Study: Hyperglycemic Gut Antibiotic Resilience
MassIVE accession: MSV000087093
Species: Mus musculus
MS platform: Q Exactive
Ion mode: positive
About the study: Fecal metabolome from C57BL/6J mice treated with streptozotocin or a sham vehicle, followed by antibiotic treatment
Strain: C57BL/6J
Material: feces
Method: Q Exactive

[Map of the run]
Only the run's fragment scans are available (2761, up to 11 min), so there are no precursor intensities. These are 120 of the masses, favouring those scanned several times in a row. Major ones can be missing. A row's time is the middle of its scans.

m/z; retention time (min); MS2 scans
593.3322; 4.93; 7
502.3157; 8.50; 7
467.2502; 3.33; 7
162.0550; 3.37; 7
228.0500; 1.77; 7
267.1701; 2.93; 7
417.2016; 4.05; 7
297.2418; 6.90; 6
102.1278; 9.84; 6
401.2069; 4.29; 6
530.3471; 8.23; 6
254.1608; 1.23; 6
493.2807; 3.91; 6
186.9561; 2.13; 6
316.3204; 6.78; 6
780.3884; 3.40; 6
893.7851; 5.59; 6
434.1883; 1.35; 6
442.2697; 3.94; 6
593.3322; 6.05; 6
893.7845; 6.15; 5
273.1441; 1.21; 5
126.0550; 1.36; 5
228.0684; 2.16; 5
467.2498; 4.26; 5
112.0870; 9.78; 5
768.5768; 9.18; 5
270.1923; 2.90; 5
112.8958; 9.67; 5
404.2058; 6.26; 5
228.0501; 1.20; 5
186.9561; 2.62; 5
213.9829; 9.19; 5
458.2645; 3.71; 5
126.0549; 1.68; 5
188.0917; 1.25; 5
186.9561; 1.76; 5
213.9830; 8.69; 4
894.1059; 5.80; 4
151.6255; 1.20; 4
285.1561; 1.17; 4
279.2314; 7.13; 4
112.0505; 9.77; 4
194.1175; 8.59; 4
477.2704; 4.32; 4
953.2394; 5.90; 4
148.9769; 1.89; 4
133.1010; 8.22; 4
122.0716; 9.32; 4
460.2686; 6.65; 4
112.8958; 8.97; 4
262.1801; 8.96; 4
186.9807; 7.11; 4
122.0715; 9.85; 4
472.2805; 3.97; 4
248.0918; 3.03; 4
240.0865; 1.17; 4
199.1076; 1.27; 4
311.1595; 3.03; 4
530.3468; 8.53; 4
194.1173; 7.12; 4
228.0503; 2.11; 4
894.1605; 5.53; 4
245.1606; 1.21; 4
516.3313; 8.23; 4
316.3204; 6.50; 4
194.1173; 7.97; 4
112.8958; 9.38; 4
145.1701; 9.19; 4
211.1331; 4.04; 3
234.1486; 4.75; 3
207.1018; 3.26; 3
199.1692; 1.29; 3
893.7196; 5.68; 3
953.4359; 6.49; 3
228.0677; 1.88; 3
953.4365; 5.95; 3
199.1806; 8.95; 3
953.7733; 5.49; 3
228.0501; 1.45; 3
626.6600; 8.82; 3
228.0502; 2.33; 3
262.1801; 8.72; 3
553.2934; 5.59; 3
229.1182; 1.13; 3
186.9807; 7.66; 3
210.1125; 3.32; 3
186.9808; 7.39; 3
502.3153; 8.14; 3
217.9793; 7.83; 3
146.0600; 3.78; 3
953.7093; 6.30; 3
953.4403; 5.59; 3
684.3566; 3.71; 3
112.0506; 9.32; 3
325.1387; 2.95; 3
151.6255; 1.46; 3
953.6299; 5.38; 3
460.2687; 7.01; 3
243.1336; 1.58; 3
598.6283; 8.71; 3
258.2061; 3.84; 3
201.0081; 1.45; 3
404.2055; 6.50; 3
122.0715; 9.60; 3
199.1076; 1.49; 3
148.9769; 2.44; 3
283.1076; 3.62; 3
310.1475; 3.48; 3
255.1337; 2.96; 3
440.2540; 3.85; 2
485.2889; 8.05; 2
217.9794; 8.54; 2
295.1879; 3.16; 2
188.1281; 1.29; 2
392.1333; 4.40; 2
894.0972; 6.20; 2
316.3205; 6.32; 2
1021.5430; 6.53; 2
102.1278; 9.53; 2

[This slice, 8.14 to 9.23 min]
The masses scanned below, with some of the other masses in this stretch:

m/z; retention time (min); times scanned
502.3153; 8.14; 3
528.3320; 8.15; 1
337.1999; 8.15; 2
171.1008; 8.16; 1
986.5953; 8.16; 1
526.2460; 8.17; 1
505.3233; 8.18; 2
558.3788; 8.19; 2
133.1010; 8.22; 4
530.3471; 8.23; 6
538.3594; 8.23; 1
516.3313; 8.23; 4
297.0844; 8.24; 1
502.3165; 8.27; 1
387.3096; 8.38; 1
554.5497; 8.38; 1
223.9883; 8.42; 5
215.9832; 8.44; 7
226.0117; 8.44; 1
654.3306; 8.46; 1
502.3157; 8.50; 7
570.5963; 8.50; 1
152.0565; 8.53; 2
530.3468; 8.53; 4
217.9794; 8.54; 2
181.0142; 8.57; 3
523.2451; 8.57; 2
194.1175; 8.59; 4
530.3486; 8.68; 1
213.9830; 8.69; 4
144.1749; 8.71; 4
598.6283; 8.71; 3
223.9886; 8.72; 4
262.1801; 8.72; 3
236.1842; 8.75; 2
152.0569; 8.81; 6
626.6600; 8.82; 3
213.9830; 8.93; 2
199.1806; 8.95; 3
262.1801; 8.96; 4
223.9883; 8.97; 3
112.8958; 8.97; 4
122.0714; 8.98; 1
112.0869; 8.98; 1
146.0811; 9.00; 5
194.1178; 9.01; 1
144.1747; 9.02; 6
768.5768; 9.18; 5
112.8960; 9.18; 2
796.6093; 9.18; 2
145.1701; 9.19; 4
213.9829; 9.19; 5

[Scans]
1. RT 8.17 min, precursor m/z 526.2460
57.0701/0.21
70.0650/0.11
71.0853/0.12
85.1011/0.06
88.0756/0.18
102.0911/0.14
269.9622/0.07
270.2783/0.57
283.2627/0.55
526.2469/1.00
Candidate ion formulas, none certain: C26H40NO8S+ 0.76. Assuming C26H40NO8S+: assigned ions: 283.2627 C18H35O2+, 102.0911 C5H12NO+, 88.0756 C4H10NO+, 85.1011 C6H13+, 71.0853 C5H11+, 70.0650 C4H8N+, 57.0701 C4H9+.

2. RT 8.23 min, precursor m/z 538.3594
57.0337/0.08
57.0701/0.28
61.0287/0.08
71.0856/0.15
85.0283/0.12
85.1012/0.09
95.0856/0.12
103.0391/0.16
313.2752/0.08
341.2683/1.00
Fragments with one fitting formula: 103.0391 C4H7O3+, 95.0856 C7H11+, 85.1012 C6H13+, 85.0283 C4H5O2+, 71.0856 C5H11+, 61.0287 C2H5O2+, 57.0701 C4H9+, 57.0337 C3H5O+. Candidate ion formulas, none certain: C26H52NO10+ 0.41.

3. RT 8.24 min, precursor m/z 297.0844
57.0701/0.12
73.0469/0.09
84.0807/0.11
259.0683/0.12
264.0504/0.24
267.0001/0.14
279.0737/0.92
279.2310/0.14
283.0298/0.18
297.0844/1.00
Likely siloxane background ion.

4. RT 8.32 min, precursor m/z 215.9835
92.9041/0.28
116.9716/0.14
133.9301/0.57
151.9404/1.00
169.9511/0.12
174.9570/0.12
Likely inorganic or metal-containing ion.

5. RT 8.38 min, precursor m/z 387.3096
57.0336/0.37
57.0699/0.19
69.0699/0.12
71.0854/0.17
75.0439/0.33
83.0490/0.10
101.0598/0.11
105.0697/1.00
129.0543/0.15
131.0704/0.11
C22H43O5+ fits the precursor's mass; [M+H]+ of C22H42O5. Structure not assigned.
Peak assignments:
- 57.0336 C3H5O+
- 57.0699 C4H9+
- 69.0699 C5H9+
- 71.0854 C5H11+
- 75.0439 C3H7O2+
- 83.0490 C5H7O+
- 101.0598 C5H9O2+
- 105.0697 C8H9+
- 129.0543 C6H9O3+
- 131.0704 C6H11O3+

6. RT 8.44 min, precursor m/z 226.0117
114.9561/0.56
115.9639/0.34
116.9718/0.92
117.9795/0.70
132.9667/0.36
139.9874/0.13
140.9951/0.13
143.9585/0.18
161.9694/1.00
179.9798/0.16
Likely inorganic or metal-containing ion.

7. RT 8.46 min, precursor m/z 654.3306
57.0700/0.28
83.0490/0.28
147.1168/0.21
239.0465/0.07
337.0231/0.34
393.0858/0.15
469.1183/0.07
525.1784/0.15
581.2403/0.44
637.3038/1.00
[M+NH4]+ of C33H50O8P2; best candidate, uncertain: CC(C)(C)c1ccc(OP2(=O)OCC3(CO2)COP(=O)(Oc2ccc(C(C)(C)C)cc2C(C)(C)C)OC3)c(C(C)(C)C)c1.
Chance of each structure for C33H50O8P2 [M+NH4]+:
- 0.51 CC(C)(C)c1ccc(OP2(=O)OCC3(CO2)COP(=O)(Oc2ccc(C(C)(C)C)cc2C(C)(C)C)OC3)c(C(C)(C)C)c1
- 0.49 none of these
Peak assignments:
- 57.0700 C4H9+
- 83.0490 C5H7O+
- 147.1168 C11H15+
- 239.0465 C11H12O4P+
- 337.0231 C11H15O8P2+
- 393.0858 C15H23O8P2+
- 469.1183 C21H27O8P2+
- 525.1784 C25H35O8P2+
- 581.2403 C29H43O8P2+ loss of C4H11N
- 637.3038 C33H51O8P2+ loss of NH3

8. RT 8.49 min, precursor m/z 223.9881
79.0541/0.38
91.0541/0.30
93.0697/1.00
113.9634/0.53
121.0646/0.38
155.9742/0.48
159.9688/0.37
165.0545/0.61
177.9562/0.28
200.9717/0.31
Likely inorganic or metal-containing ion.

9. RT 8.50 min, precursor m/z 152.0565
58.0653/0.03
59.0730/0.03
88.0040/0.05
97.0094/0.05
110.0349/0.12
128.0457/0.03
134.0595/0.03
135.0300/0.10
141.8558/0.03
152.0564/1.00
Ion formula C5H6N5O+; adduct and structure open. This scan alone may not settle the call.

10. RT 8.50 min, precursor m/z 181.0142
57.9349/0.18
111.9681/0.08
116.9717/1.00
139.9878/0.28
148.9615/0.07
Likely inorganic or metal-containing ion.

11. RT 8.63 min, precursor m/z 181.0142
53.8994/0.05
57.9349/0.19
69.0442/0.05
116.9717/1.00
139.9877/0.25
Likely inorganic or metal-containing ion.

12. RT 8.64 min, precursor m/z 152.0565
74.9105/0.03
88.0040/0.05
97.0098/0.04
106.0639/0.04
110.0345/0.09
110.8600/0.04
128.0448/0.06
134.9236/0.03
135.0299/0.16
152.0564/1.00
Ion formula C5H6N5O+; adduct and structure open. This scan alone may not settle the call.

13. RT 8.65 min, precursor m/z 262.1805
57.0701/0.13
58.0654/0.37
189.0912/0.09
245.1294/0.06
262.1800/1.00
C16H24NO2+; most likely C16H23NO2 as [M+H]+. No structure assigned.
Peak assignments:
- 57.0701 C4H9+
- 58.0654 C3H8N+
- 189.0912 C12H13O2+ loss of C4H11N
- 262.1800 precursor

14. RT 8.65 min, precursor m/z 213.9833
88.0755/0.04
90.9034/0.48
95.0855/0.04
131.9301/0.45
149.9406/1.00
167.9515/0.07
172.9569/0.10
Likely inorganic or metal-containing ion.

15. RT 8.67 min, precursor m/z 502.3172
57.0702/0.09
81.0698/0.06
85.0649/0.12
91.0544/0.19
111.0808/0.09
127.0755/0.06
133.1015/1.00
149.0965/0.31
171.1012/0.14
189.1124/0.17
[M+NH4]+ of C29H40O6, probably CCCc1ccc(C2OC(C(O)CO)C3OC(c4ccc(CCC)cc4)OC(CCC)C3O2)cc1. Likely class: Benzene and substituted derivatives.
Chance of each structure for C29H40O6 [M+NH4]+:
- 0.79 CCCc1ccc(C2OC(C(O)CO)C3OC(c4ccc(CCC)cc4)OC(CCC)C3O2)cc1
- 0.21 none of these
Peak assignments:
- 57.0702 C4H9+
- 81.0698 C6H9+
- 85.0649 C5H9O+
- 91.0544 C7H7+ benzyl/tropylium
- 111.0808 C7H11O+
- 127.0755 C7H11O2+
- 133.1015 C10H13+
- 149.0965 C10H13O+
- 171.1012 C9H15O3+
- 189.1124 C9H17O4+

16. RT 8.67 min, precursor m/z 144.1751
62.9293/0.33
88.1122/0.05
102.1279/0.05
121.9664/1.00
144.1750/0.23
Best ion formula, uncertain: C9H22N+. Some main peaks are unassigned, so the spectrum may be mixed.

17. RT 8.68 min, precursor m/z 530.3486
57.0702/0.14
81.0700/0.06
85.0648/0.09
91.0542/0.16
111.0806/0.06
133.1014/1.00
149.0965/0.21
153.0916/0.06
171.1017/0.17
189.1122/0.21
C31H48NO6+; most likely C31H44O6 as [M+NH4]+. No structure assigned. Likely class: Benzene and substituted derivatives.
Peak assignments:
- 57.0702 C4H9+
- 81.0700 C6H9+
- 85.0648 C5H9O+
- 91.0542 C7H7+
- 111.0806 C7H11O+
- 133.1014 C10H13+
- 149.0965 C10H13O+
- 153.0916 C9H13O2+
- 171.1017 C9H15O3+
- 189.1122 C9H17O4+

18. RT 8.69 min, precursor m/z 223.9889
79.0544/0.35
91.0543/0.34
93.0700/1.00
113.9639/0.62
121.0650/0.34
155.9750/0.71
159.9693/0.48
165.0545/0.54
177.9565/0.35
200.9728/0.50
Likely inorganic or metal-containing ion.

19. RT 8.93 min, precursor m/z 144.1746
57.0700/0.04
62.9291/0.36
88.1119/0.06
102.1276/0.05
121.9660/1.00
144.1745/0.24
Best ion formula, uncertain: C9H22N+. Some main peaks are unassigned, so the spectrum may be mixed.

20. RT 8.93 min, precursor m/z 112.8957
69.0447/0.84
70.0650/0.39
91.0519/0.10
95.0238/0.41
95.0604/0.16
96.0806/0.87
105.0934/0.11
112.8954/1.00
Unknown.

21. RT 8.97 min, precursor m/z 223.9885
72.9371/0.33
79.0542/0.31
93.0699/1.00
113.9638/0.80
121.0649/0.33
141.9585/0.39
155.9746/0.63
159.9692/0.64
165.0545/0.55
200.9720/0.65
Likely inorganic or metal-containing ion.

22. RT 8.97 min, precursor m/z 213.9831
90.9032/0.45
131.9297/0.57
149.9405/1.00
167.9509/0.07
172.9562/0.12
Likely inorganic or metal-containing ion.

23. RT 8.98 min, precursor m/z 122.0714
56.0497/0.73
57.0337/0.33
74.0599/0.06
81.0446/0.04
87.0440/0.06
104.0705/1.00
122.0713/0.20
Fragments with one fitting formula: 57.0337 C3H5O+.

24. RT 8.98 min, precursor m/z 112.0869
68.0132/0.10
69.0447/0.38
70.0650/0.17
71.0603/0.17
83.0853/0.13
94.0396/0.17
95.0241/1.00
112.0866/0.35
Ion formula C5H10N3+; adduct and structure open. This scan alone may not settle the call.

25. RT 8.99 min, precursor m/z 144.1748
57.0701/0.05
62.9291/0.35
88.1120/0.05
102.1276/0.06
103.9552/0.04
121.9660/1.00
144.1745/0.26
Best ion formula, uncertain: C9H22N+. Some main peaks are unassigned, so the spectrum may be mixed.

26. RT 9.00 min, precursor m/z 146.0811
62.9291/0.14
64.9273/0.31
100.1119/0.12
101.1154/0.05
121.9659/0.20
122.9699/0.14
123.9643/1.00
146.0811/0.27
Best ion formula, uncertain: C6H12NO3+. The call may need more than this one scan. Some main peaks are unassigned, so the spectrum may be mixed.

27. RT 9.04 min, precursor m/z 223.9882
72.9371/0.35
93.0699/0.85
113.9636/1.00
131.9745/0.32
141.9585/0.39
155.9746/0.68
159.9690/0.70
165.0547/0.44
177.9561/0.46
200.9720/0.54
Likely inorganic or metal-containing ion.

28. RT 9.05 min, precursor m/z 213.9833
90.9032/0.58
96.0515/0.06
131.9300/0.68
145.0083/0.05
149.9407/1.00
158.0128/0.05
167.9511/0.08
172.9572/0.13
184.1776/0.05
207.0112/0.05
Likely inorganic or metal-containing ion.

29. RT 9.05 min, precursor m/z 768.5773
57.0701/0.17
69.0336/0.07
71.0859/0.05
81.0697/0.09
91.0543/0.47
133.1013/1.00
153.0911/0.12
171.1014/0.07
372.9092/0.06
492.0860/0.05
C47H78NO7+; most likely C47H74O7 as [M+NH4]+. No structure assigned. This scan alone may not settle the call.
Chance of each structure for C47H74O7 [M+NH4]+:
- 0.06 CCCCCCCCCCCCCCCCCC(=O)OCC(O)C1OC(c2ccc(CCC)cc2)OC2C(CCC)OC(c3ccc(CCC)cc3)OC12 (in silico)
- 0.04 CCCCCCCCCCCCCCCCCC(=O)OC(CO)C1OC(c2ccc(CCC)cc2)OC2C(CCC)OC(c3ccc(CCC)cc3)OC12 (in silico)
- 0.90 none of these
Peak assignments:
- 57.0701 C4H9+
- 69.0336 C4H5O+
- 71.0859 C5H11+
- 81.0697 C6H9+
- 91.0543 C7H7+
- 133.1013 C10H13+
- 153.0911 C9H13O2+
- 171.1014 C9H15O3+

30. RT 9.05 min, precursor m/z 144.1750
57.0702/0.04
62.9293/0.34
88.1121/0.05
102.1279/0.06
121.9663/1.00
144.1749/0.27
Best ion formula, uncertain: C9H22N+. Some main peaks are unassigned, so the spectrum may be mixed.

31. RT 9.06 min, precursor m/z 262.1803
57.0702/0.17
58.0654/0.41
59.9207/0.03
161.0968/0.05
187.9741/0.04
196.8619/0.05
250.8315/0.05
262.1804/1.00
C16H24NO2+; most likely C16H23NO2 as [M+H]+. No structure assigned.
Peak assignments:
- 57.0702 C4H9+
- 58.0654 C3H8N+
- 262.1804 precursor

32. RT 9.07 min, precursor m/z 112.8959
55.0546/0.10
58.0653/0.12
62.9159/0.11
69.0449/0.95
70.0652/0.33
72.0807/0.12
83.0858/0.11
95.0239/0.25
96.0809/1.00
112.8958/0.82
Unknown.

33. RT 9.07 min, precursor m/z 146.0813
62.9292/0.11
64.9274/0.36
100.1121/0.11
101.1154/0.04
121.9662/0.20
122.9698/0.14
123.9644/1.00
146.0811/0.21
Best ion formula, uncertain: C6H12NO3+. The call may need more than this one scan. Some main peaks are unassigned, so the spectrum may be mixed.

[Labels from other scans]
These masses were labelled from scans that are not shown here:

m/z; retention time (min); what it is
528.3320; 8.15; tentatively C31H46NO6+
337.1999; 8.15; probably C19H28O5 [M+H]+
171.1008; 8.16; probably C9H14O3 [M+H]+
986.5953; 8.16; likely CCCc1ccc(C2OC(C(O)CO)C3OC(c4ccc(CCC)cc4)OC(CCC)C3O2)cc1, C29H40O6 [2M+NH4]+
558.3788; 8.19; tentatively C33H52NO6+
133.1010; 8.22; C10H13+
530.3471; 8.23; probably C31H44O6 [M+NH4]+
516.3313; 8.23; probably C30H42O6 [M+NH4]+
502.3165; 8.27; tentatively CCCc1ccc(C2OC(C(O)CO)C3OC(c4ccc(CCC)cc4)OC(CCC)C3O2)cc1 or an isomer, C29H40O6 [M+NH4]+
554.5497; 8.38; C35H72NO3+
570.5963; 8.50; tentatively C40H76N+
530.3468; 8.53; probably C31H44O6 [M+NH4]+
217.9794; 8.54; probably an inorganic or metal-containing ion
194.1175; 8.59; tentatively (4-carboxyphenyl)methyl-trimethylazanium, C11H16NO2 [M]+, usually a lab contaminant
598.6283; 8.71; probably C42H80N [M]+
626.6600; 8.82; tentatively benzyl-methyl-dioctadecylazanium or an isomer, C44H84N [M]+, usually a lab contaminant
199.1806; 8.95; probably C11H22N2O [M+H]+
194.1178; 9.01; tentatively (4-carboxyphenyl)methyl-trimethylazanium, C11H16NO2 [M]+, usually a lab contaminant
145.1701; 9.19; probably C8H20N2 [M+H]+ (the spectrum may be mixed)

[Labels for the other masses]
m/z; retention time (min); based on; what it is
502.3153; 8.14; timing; probably [M+NH4]+ of the molecule that gives 986.5953 (C29H40O6)
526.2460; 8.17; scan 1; unassigned
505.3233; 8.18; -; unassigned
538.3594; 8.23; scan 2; unassigned
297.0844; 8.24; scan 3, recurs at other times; probably a siloxane background ion (perhaps background, or a peak's tail)
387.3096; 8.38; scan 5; probably C22H42O5 [M+H]+
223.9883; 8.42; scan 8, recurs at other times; probably an inorganic or metal-containing ion (perhaps background, or a peak's tail)
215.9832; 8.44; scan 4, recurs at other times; probably an inorganic or metal-containing ion (perhaps background, or a peak's tail)
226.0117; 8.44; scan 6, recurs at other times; probably an inorganic or metal-containing ion (perhaps background, or a peak's tail)
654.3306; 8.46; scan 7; tentatively CC(C)(C)c1ccc(OP2(=O)OCC3(CO2)COP(=O)(Oc2ccc(C(C)(C)C)cc2C(C)(C)C)OC3)c(C(C)(C)C)c1, C33H50O8P2 [M+NH4]+, usually a lab contaminant
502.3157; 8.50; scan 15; likely CCCc1ccc(C2OC(C(O)CO)C3OC(c4ccc(CCC)cc4)OC(CCC)C3O2)cc1, C29H40O6 [M+NH4]+
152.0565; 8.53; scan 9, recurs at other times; probably C5H6N5O+ (perhaps background, or a peak's tail)
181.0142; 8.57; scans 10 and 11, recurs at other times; probably an inorganic or metal-containing ion (perhaps background, or a peak's tail)
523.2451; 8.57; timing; probably [M+K]+ of the molecule that gives 502.3157 (C29H40O6)
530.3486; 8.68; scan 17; probably C31H44O6 [M+NH4]+
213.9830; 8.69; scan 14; probably an inorganic or metal-containing ion
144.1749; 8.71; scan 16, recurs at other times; tentatively C9H22N+ (the spectrum may be mixed) (perhaps background, or a peak's tail)
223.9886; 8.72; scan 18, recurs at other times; probably an inorganic or metal-containing ion (perhaps background, or a peak's tail)
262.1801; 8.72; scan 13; probably C16H23NO2 [M+H]+
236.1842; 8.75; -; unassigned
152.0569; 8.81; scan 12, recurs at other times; probably C5H6N5O+ (perhaps background, or a peak's tail)
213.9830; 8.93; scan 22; probably an inorganic or metal-containing ion
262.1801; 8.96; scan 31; probably C16H23NO2 [M+H]+
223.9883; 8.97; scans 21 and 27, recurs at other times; probably an inorganic or metal-containing ion (perhaps background, or a peak's tail)
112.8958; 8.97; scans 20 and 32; unassigned
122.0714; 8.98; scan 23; unassigned
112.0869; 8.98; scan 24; probably C5H10N3+
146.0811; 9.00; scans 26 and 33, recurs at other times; tentatively C6H12NO3+ (the spectrum may be mixed) (perhaps background, or a peak's tail)
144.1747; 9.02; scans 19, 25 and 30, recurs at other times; tentatively C9H22N+ (the spectrum may be mixed) (perhaps background, or a peak's tail)
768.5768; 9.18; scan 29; probably C47H74O7 [M+NH4]+
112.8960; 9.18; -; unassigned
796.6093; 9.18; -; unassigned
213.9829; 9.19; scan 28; probably an inorganic or metal-containing ion

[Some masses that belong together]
- At 8.16 min, 2 masses probably come from one molecule, likely CCCc1ccc(C2OC(C(O)CO)C3OC(c4ccc(CCC)cc4)OC(CCC)C3O2)cc1 (C29H40O6): 986.5953 [2M+NH4]+ and 502.3153 [M+NH4]+.
- At 8.50 min, 2 masses probably come from one molecule, likely CCCc1ccc(C2OC(C(O)CO)C3OC(c4ccc(CCC)cc4)OC(CCC)C3O2)cc1 (C29H40O6): 502.3157 [M+NH4]+ and 523.2451 [M+K]+.